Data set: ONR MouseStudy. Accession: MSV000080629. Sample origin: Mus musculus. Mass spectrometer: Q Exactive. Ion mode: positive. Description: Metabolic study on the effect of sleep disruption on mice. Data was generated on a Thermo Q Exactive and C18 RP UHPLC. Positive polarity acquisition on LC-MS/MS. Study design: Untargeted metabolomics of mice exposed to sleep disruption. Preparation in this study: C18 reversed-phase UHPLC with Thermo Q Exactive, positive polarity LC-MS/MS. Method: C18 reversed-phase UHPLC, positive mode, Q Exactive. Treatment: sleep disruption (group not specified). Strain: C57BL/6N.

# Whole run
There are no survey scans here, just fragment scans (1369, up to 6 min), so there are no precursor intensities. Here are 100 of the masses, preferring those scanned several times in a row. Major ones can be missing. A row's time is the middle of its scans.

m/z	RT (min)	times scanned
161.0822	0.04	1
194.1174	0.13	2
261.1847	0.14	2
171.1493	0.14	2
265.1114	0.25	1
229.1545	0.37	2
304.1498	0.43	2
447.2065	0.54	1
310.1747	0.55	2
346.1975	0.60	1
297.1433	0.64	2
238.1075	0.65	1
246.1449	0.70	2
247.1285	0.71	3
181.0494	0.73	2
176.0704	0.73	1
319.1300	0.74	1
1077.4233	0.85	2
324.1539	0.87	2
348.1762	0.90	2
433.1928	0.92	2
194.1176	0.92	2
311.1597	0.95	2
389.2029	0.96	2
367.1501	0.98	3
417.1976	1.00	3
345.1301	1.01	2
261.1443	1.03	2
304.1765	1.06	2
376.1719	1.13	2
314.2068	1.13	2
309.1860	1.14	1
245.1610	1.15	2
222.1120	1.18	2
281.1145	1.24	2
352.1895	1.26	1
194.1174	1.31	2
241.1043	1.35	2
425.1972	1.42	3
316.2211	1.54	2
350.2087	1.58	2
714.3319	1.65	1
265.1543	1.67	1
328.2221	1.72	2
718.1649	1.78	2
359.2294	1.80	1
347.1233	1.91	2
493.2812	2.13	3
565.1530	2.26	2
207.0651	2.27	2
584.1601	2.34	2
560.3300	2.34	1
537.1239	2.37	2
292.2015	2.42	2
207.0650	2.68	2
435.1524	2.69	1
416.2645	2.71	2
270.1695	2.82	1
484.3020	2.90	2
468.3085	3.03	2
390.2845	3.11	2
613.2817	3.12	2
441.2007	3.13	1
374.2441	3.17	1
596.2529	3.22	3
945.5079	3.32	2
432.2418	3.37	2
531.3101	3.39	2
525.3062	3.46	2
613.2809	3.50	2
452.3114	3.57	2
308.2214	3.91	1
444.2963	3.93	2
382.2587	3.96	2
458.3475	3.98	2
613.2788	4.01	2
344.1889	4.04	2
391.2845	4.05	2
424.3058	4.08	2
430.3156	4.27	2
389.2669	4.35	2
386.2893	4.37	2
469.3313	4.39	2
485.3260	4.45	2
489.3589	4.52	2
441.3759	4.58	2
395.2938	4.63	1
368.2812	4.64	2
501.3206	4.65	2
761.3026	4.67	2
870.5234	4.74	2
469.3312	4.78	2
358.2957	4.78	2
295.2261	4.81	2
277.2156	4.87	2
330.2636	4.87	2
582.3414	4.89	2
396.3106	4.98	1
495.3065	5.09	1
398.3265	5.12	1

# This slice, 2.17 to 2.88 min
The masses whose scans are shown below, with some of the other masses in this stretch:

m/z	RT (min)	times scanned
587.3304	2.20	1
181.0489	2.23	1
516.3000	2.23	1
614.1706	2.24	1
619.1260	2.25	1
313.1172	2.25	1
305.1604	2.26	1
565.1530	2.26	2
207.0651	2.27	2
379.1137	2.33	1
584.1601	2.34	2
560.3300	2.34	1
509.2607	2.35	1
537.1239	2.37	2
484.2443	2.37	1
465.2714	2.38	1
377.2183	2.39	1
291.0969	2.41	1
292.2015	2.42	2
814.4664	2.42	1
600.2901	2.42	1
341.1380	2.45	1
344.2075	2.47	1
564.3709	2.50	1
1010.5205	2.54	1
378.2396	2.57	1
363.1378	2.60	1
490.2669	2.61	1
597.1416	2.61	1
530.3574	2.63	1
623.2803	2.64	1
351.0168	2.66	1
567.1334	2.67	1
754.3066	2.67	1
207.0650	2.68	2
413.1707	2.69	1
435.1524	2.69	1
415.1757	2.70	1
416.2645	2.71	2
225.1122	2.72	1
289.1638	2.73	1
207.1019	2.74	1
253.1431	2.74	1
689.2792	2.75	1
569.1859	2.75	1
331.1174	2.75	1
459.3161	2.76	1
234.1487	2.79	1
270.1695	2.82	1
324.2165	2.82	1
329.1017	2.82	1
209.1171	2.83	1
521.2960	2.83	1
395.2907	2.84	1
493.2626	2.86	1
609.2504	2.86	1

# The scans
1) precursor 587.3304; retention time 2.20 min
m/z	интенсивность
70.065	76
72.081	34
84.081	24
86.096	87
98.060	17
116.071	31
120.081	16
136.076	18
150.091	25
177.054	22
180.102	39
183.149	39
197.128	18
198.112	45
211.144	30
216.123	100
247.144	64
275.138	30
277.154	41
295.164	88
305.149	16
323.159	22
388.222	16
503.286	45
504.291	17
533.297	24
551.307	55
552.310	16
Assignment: Losses from the precursor: 2 H2O to 551.307, 3 H2O to 533.297. Low-mass fragments fit 120.081 C8H10N+, 116.071 C5H10NO2+, 86.096 C5H12N+, 84.081 C5H10N+, 72.081 C4H10N+, 70.065 C4H8N+. Ranked ion formulas (unconfirmed): C32H47N2O8+ 0.18.

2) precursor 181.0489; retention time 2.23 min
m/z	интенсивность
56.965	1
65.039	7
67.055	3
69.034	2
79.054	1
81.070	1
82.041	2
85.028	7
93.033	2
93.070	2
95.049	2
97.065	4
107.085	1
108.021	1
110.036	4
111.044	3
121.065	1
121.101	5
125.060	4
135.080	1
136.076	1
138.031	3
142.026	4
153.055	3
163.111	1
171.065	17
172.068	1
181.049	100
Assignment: Tentatively Syringic acid, COc1cc(C(=O)O)cc(OC)c1O (C9H10O5, [M+H-H2O]+).
Possible structures for C9H10O5 [M+H-H2O]+ (probability): Syringic acid, COc1cc(C(=O)O)cc(OC)c1O (56%); 3-Hydroxy-4,5-dimethoxybenzoic acid, COc1cc(C(=O)O)cc(O)c1OC (5%); none of these (39%)
Annotated peaks: 181.049: C9H9O4+ precursor; 153.055: C8H9O3+; 142.026: C6H6O4+•; 138.031: C7H6O3+•; 125.060: C7H9O2+; 111.044: C6H7O2+; 110.036: C6H6O2+•; 97.065: C6H9O+; 95.049: C6H7O+; 93.070: C7H9+; 93.033: C6H5O+; 85.028: C4H5O2+; 81.070: C6H9+; 79.054: C6H7+; 69.034: C4H5O+; 67.055: C5H7+; 65.039: C5H5+

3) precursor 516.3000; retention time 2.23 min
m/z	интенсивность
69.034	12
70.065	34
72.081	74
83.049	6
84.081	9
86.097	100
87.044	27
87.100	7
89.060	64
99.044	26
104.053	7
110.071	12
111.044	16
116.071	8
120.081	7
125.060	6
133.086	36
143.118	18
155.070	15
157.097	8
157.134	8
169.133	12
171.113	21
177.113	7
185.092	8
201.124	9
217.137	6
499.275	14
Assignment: Tentative composition C22H46NO12+.
Annotated peaks: 499.275: C22H43O12+; 177.113: C8H17O4+; 155.070: C8H11O3+; 133.086: C6H13O3+; 125.060: C7H9O2+; 111.044: C6H7O2+; 99.044: C5H7O2+; 89.060: C4H9O2+; 87.044: C4H7O2+; 83.049: C5H7O+; 69.034: C4H5O+

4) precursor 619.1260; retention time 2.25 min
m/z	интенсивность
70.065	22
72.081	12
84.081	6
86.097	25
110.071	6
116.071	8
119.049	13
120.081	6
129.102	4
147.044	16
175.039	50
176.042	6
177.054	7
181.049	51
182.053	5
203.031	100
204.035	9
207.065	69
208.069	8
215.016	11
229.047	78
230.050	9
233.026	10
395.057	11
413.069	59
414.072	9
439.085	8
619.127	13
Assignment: Low-mass fragments fit 120.081 C8H10N+, 116.071 C5H10NO2+, 86.097 C5H12N+, 84.081 C5H10N+, 72.081 C4H10N+, 70.065 C4H8N+.

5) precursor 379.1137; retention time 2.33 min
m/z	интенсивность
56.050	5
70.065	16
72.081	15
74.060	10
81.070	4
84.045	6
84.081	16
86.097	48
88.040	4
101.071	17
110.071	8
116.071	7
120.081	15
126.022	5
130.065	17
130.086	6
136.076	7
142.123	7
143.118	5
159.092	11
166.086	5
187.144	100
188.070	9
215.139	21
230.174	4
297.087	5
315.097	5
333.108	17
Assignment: Ion C17H19N2O8+, likely [M+H]+ of C17H18N2O8; structure open. Class: Carboxylic acids and derivatives. A better scan would help confirm this.
Possible structures for C17H18N2O8 [M+H]+ (probability): NC(Cc1c[nH]c2ccccc12)C(=O)OC(=O)CC(O)(CC(=O)O)C(=O)O (5%); O=C(O)CC(O)(CC(=O)O)C(=O)NC(Cc1c[nH]c2ccccc12)C(=O)O (in silico) (5%); O=C(O)CC(O)(CC(=O)NC(Cc1c[nH]c2ccccc12)C(=O)O)C(=O)O (in silico) (4%); none of these (86%)
Annotated peaks: 333.108: C16H17N2O6+; 315.097: C16H15N2O5+; 297.087: C16H13N2O4+; 188.070: C11H10NO2+; 166.086: C9H12NO2+; 159.092: C10H11N2+; 136.076: C8H10NO+; 130.086: C6H12NO2+; 130.065: C9H8N+; 120.081: C8H10N+; 116.071: C5H10NO2+; 101.071: C4H9N2O+; 88.040: C3H6NO2+; 86.097: C5H12N+; 84.081: C5H10N+; 84.045: C4H6NO+; 81.070: C6H9+; 74.060: C3H8NO+; 72.081: C4H10N+; 70.065: C4H8N+; 56.050: C3H6N+

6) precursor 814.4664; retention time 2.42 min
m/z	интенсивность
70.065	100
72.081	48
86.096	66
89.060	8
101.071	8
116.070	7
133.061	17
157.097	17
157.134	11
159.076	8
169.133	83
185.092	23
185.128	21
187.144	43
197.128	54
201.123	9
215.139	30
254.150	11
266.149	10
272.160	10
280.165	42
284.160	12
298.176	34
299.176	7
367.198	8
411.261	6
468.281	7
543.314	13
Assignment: Low-mass fragments fit 116.070 C5H10NO2+, 101.071 C4H9N2O+, 89.060 C4H9O2+, 86.096 C5H12N+, 72.081 C4H10N+, 70.065 C4H8N+.

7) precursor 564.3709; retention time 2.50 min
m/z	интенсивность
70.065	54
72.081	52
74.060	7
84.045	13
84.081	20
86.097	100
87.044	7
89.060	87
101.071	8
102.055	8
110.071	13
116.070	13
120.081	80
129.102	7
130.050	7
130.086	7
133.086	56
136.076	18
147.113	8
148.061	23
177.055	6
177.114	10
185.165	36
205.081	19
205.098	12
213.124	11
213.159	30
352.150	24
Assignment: Tentative composition C28H54NO10+. The call may need more than this one scan.
Annotated peaks: 177.114: C11H15NO+•; 177.055: C10H9O3+; 133.086: C6H13O3+; 89.060: C4H9O2+; 87.044: C4H7O2+

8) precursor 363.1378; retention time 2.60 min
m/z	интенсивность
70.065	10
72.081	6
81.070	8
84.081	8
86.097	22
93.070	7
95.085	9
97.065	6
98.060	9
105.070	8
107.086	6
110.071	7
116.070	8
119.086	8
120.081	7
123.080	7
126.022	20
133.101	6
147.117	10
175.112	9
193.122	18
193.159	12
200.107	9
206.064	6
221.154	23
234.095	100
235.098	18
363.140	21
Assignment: Losses from the precursor: C5H7NO3 to 234.095. Low-mass fragments fit 147.117 C11H15+, 133.101 C10H13+, 120.081 C8H10N+, 119.086 C9H11+, 116.070 C5H10NO2+, 107.086 C8H11+, 105.070 C8H9+, 95.085 C7H11+, 93.070 C7H9+, 86.097 C5H12N+, 84.081 C5H10N+, 81.070 C6H9+, 72.081 C4H10N+, 70.065 C4H8N+. Ranked ion formulas (unconfirmed): C18H23N2O4S+ 0.15.

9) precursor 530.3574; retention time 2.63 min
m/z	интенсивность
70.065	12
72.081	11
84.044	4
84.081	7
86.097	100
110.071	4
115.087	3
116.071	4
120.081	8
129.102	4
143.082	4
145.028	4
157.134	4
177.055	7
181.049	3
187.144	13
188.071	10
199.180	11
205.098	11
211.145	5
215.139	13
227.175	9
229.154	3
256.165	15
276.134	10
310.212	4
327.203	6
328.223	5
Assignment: Ion C25H48N5O7+, likely [M+H]+ of C25H47N5O7; structure open. A better scan would help confirm this.
Annotated peaks: 328.223: C16H30N3O4+; 327.203: C15H27N4O4+; 310.212: C16H28N3O3+; 276.134: C14H18N3O3+; 256.165: C12H22N3O3+; 227.175: C12H23N2O2+; 215.139: C10H19N2O3+; 211.145: C11H19N2O2+; 205.098: C11H13N2O2+; 199.180: C11H23N2O+; 188.071: C11H10NO2+; 187.144: C9H19N2O2+; 177.055: C10H9O3+; 129.102: C6H13N2O+; 120.081: C8H10N+; 110.071: C5H8N3+; 86.097: C5H12N+; 84.081: C5H10N+; 84.044: C4H6NO+; 72.081: C4H10N+; 70.065: C4H8N+

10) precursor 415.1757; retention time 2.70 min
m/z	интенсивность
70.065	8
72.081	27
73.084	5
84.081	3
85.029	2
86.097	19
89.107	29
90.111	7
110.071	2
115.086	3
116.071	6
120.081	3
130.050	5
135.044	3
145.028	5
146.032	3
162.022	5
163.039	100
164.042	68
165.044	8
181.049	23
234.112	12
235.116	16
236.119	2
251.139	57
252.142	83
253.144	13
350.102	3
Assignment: Low-mass fragments fit 116.071 C5H10NO2+, 89.107 C4H13N2+, 86.097 C5H12N+, 72.081 C4H10N+, 70.065 C4H8N+.

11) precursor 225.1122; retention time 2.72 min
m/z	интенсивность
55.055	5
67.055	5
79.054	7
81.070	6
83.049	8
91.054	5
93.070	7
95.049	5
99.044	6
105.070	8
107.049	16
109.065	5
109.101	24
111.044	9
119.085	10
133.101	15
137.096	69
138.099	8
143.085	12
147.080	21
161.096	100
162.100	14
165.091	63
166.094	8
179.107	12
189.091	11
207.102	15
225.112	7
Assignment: The ion is C12H17O4+.
Annotated peaks: 225.112: C12H17O4+ precursor; 207.102: C12H15O3+; 189.091: C12H13O2+; 179.107: C11H15O2+; 165.091: C10H13O2+; 161.096: C11H13O+; 147.080: C10H11O+; 143.085: C11H11+; 137.096: C9H13O+; 133.101: C10H13+; 119.085: C9H11+; 111.044: C6H7O2+; 109.101: C8H13+; 109.065: C7H9O+; 107.049: C7H7O+; 105.070: C8H9+; 99.044: C5H7O2+; 95.049: C6H7O+; 93.070: C7H9+; 91.054: C7H7+; 83.049: C5H7O+; 81.070: C6H9+; 79.054: C6H7+; 67.055: C5H7+; 55.055: C4H7+

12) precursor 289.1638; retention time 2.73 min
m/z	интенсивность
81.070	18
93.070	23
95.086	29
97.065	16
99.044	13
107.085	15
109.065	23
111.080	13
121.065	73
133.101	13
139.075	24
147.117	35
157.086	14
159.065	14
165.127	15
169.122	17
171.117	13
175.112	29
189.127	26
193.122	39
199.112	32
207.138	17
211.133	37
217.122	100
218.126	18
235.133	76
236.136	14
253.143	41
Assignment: Ion C14H25O6+, likely [M+H]+ of C14H24O6; structure open.
Possible structures for C14H24O6 [M+H]+ (probability): 3,10-dihydroxy-4,9-dimethyldodec-6-enedioic acid, CC(CC=CCC(C)C(O)CC(=O)O)C(O)CC(=O)O (30%); none of these (70%)
Annotated peaks: 253.143: C14H21O4+; 235.133: C14H19O3+; 217.122: C14H17O2+; 211.133: C12H19O3+; 207.138: C13H19O2+; 199.112: C14H15O+; 193.122: C12H17O2+; 189.127: C13H17O+; 175.112: C12H15O+; 171.117: C13H15+; 169.122: C10H17O2+; 165.127: C11H17O+; 159.065: C7H11O4+; 157.086: C8H13O3+; 147.117: C11H15+; 139.075: C8H11O2+; 133.101: C10H13+; 121.065: C8H9O+; 111.080: C7H11O+; 109.065: C7H9O+; 107.085: C8H11+; 99.044: C5H7O2+; 97.065: C6H9O+; 95.086: C7H11+; 93.070: C7H9+; 81.070: C6H9+

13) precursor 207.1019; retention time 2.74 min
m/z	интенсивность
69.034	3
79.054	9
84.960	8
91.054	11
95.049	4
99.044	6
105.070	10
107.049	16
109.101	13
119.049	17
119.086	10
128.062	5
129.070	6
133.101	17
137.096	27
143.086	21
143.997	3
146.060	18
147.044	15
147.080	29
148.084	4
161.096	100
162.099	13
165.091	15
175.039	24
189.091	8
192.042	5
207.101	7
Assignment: The ion is C12H15O3+.
Annotated peaks: 207.101: C12H15O3+ precursor; 189.091: C12H13O2+; 165.091: C10H13O2+; 161.096: C11H13O+; 147.080: C10H11O+; 147.044: C9H7O2+; 143.086: C11H11+; 137.096: C9H13O+; 133.101: C10H13+; 129.070: C10H9+; 119.086: C9H11+; 119.049: C8H7O+; 109.101: C8H13+; 107.049: C7H7O+; 105.070: C8H9+; 99.044: C5H7O2+; 95.049: C6H7O+; 91.054: C7H7+; 79.054: C6H7+

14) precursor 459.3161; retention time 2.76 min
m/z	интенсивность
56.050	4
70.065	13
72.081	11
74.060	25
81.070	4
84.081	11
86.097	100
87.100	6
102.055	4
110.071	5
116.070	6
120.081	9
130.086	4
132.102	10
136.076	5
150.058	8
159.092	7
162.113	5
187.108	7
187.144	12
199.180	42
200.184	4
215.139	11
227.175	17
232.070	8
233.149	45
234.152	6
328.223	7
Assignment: Ion C22H43N4O6+, likely [M+H]+ of C22H42N4O6; structure open. Class: Polypeptides.
Annotated peaks: 328.223: C16H30N3O4+; 233.149: C10H21N2O4+; 232.070: C11H10N3O3+; 227.175: C12H23N2O2+; 215.139: C10H19N2O3+; 199.180: C11H23N2O+; 187.144: C9H19N2O2+; 187.108: C8H15N2O3+; 162.113: C7H16NO3+; 159.092: C10H11N2+; 136.076: C8H10NO+; 132.102: C6H14NO2+; 120.081: C8H10N+; 116.070: C5H10NO2+; 110.071: C5H8N3+; 86.097: C5H12N+; 84.081: C5H10N+; 74.060: C3H8NO+; 72.081: C4H10N+; 70.065: C4H8N+

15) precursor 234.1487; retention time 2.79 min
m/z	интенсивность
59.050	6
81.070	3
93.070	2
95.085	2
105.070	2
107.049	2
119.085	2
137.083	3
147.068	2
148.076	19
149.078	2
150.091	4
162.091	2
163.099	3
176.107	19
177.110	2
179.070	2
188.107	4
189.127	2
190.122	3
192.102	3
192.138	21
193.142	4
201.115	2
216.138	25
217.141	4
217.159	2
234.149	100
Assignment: The ion is C14H20NO2+.
Annotated peaks: 234.149: C14H20NO2+ precursor; 216.138: C14H18NO+; 192.138: C12H18NO+; 192.102: C11H14NO2+; 190.122: C12H16NO+; 189.127: C13H17O+; 188.107: C12H14NO+; 176.107: C11H14NO+; 163.099: C10H13NO+•; 162.091: C10H12NO+; 150.091: C9H12NO+; 148.076: C9H10NO+; 137.083: C8H11NO+•; 119.085: C9H11+; 107.049: C7H7O+; 105.070: C8H9+; 95.085: C7H11+; 93.070: C7H9+; 81.070: C6H9+; 59.050: C3H7O+

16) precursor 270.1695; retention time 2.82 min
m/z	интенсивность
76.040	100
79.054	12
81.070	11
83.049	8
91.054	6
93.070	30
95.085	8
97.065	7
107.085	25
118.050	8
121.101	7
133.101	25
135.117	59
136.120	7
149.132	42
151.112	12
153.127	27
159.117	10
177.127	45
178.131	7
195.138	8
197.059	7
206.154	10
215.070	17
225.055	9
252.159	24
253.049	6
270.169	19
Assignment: The ion is C14H24NO4+. Class: Carboxylic acids and derivatives.
Possible structures for C14H23NO4 [M+H]+ (probability): CCCCCC1C(=O)CCC1CC(=O)NCC(=O)O (in silico) (12%); none of these (88%)
Annotated peaks: 270.169: C14H24NO4+ precursor; 252.159: C14H22NO3+; 206.154: C13H20NO+; 195.138: C12H19O2+; 177.127: C12H17O+; 159.117: C12H15+; 153.127: C10H17O+; 151.112: C10H15O+; 149.132: C11H17+; 135.117: C10H15+; 133.101: C10H13+; 121.101: C9H13+; 118.050: C4H8NO3+; 107.085: C8H11+; 97.065: C6H9O+; 95.085: C7H11+; 93.070: C7H9+; 91.054: C7H7+; 83.049: C5H7O+; 81.070: C6H9+; 79.054: C6H7+; 76.040: C2H6NO2+

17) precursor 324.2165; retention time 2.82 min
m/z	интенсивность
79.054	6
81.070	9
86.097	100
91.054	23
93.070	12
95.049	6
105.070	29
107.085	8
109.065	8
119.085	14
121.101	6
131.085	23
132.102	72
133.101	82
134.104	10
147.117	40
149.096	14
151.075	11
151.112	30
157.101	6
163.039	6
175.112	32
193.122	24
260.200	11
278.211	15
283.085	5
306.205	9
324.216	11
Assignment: [M+H]+ of C18H29NO4: JA-L-Ile, CCC=CCC1C(=O)CCC1CC(=O)NC(C(=O)O)C(C)CC, or an isomer much like it. Class: Carboxylic acids and derivatives.
Annotated peaks: 324.216: C18H30NO4+ precursor; 306.205: C18H28NO3+; 278.211: C17H28NO2+; 260.200: C17H26NO+; 193.122: C12H17O2+; 175.112: C12H15O+; 163.039: C9H7O3+; 157.101: C12H13+; 151.112: C10H15O+; 151.075: C9H11O2+; 149.096: C10H13O+; 147.117: C11H15+; 133.101: C10H13+; 132.102: C6H14NO2+; 131.085: C10H11+; 121.101: C9H13+; 119.085: C9H11+; 109.065: C7H9O+; 107.085: C8H11+; 105.070: C8H9+; 95.049: C6H7O+; 93.070: C7H9+; 91.054: C7H7+; 86.097: C5H12N+; 81.070: C6H9+; 79.054: C6H7+

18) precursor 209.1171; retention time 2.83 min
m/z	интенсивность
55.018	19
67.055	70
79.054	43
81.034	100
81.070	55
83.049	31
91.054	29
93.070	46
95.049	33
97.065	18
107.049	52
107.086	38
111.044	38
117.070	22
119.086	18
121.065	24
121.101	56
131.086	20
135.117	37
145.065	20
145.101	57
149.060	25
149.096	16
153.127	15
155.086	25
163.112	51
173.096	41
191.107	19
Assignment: The ion is C12H17O3+.
Annotated peaks: 191.107: C12H15O2+; 173.096: C12H13O+; 163.112: C11H15O+; 155.086: C12H11+; 153.127: C10H17O+; 149.096: C10H13O+; 149.060: C9H9O2+; 145.101: C11H13+; 145.065: C10H9O+; 135.117: C10H15+; 131.086: C10H11+; 121.101: C9H13+; 121.065: C8H9O+; 119.086: C9H11+; 117.070: C9H9+; 111.044: C6H7O2+; 107.086: C8H11+; 107.049: C7H7O+; 97.065: C6H9O+; 95.049: C6H7O+; 93.070: C7H9+; 91.054: C7H7+; 83.049: C5H7O+; 81.070: C6H9+; 81.034: C5H5O+; 79.054: C6H7+; 67.055: C5H7+; 55.018: C3H3O+

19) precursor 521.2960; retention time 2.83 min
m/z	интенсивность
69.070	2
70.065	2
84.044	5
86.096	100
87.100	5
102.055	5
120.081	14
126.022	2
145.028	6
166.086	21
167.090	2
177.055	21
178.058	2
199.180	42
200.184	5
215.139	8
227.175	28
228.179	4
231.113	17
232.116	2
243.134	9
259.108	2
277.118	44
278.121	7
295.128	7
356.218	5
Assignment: Ion C26H41N4O7+, likely [M+H]+ of C26H40N4O7; structure open.
Possible structures for C26H40N4O7 [M+H]+ (probability): CCC(C)C(N)C(=O)NC(C(=O)NC(CCC(=O)O)C(=O)NC(Cc1ccccc1)C(=O)O)C(C)CC (in silico) (11%); CCC(C)C(N)C(=O)NC(CC(C)C)C(=O)NC(CCC(=O)O)C(=O)NC(Cc1ccccc1)C(=O)O (in silico) (4%); CCC(C)C(NC(=O)C(N)CC(C)C)C(=O)NC(CCC(=O)O)C(=O)NC(Cc1ccccc1)C(=O)O (in silico) (4%); none of these (81%)
Annotated peaks: 356.218: C17H30N3O5+; 295.128: C14H19N2O5+; 277.118: C14H17N2O4+; 243.134: C11H19N2O4+; 231.113: C13H15N2O2+; 227.175: C12H23N2O2+; 215.139: C10H19N2O3+; 199.180: C11H23N2O+; 177.055: C10H9O3+; 166.086: C9H12NO2+; 145.028: C9H5O2+; 120.081: C8H10N+; 102.055: C4H8NO2+; 86.096: C5H12N+; 84.044: C4H6NO+

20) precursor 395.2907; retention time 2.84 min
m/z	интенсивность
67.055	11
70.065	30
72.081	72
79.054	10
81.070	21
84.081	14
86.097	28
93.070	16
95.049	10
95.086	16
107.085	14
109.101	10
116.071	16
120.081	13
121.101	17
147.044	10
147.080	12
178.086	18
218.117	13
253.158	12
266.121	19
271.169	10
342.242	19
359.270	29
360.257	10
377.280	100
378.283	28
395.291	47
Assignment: Ion C22H39N2O4+, likely [M+H]+ of C22H38N2O4; structure open.
Annotated peaks: 395.291: C22H39N2O4+ precursor; 377.280: C22H37N2O3+; 359.270: C22H35N2O2+; 342.242: C22H32NO2+; 178.086: C10H12NO2+; 147.080: C10H11O+; 147.044: C9H7O2+; 121.101: C9H13+; 120.081: C8H10N+; 116.071: C5H10NO2+; 109.101: C8H13+; 107.085: C8H11+; 95.086: C7H11+; 95.049: C6H7O+; 93.070: C7H9+; 86.097: C5H12N+; 84.081: C5H10N+; 81.070: C6H9+; 79.054: C6H7+; 72.081: C4H10N+; 70.065: C4H8N+; 67.055: C5H7+

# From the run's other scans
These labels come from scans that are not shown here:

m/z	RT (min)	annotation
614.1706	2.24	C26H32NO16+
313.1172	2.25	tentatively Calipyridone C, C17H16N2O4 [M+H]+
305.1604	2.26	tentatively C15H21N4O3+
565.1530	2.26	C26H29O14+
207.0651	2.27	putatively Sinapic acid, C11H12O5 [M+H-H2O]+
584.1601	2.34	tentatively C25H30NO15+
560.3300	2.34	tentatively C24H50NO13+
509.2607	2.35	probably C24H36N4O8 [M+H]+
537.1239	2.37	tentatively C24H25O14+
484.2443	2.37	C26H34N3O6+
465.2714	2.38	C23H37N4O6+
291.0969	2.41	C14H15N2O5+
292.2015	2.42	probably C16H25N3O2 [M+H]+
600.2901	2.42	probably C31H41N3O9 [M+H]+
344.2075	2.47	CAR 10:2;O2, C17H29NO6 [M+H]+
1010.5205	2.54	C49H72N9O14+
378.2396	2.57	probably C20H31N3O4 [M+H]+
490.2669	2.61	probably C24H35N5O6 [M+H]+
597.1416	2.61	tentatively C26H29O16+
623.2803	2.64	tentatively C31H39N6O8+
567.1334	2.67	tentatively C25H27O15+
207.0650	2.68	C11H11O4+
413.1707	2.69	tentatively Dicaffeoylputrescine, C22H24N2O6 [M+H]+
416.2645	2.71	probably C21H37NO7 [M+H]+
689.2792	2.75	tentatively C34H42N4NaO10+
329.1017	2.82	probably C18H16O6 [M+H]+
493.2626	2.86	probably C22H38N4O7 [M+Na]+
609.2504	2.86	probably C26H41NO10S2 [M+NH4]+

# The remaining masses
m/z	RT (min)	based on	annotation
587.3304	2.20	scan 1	unknown
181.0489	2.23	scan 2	tentatively Syringic acid, C9H10O5 [M+H-H2O]+
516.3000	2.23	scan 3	tentatively C22H46NO12+
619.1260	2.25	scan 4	unknown
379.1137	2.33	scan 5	probably C17H18N2O8 [M+H]+
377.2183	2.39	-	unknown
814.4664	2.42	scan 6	unknown
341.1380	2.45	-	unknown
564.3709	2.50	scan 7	tentatively C28H54NO10+
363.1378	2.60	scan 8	unknown
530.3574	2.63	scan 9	probably C25H47N5O7 [M+H]+
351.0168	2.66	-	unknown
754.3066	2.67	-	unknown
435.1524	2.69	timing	probably [M+Na]+ of the molecule that gives 413.1707 (tentatively Dicaffeoylputrescine)
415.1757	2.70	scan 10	unknown
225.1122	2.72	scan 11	C12H17O4+
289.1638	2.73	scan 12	probably C14H24O6 [M+H]+
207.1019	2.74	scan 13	C12H15O3+
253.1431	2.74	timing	probably [M+H-2H2O]+ of the molecule that gives 289.1638 (C14H24O6)
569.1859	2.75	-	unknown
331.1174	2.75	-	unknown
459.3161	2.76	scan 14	probably C22H42N4O6 [M+H]+
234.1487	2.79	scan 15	C14H20NO2+
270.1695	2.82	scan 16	C14H24NO4+
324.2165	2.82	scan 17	JA-L-Ile or an isomer, C18H29NO4 [M+H]+
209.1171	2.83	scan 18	C12H17O3+
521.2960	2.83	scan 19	probably C26H40N4O7 [M+H]+
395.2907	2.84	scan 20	probably C22H38N2O4 [M+H]+

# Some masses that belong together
- At 2.69 min, 2 masses probably come from one molecule, tentatively Dicaffeoylputrescine (C22H24N2O6): 413.1707 [M+H]+ and 435.1524 [M+Na]+.
- At 2.73 min, 2 masses probably come from one molecule, C14H24O6: 289.1638 [M+H]+ and 253.1431 [M+H-2H2O]+.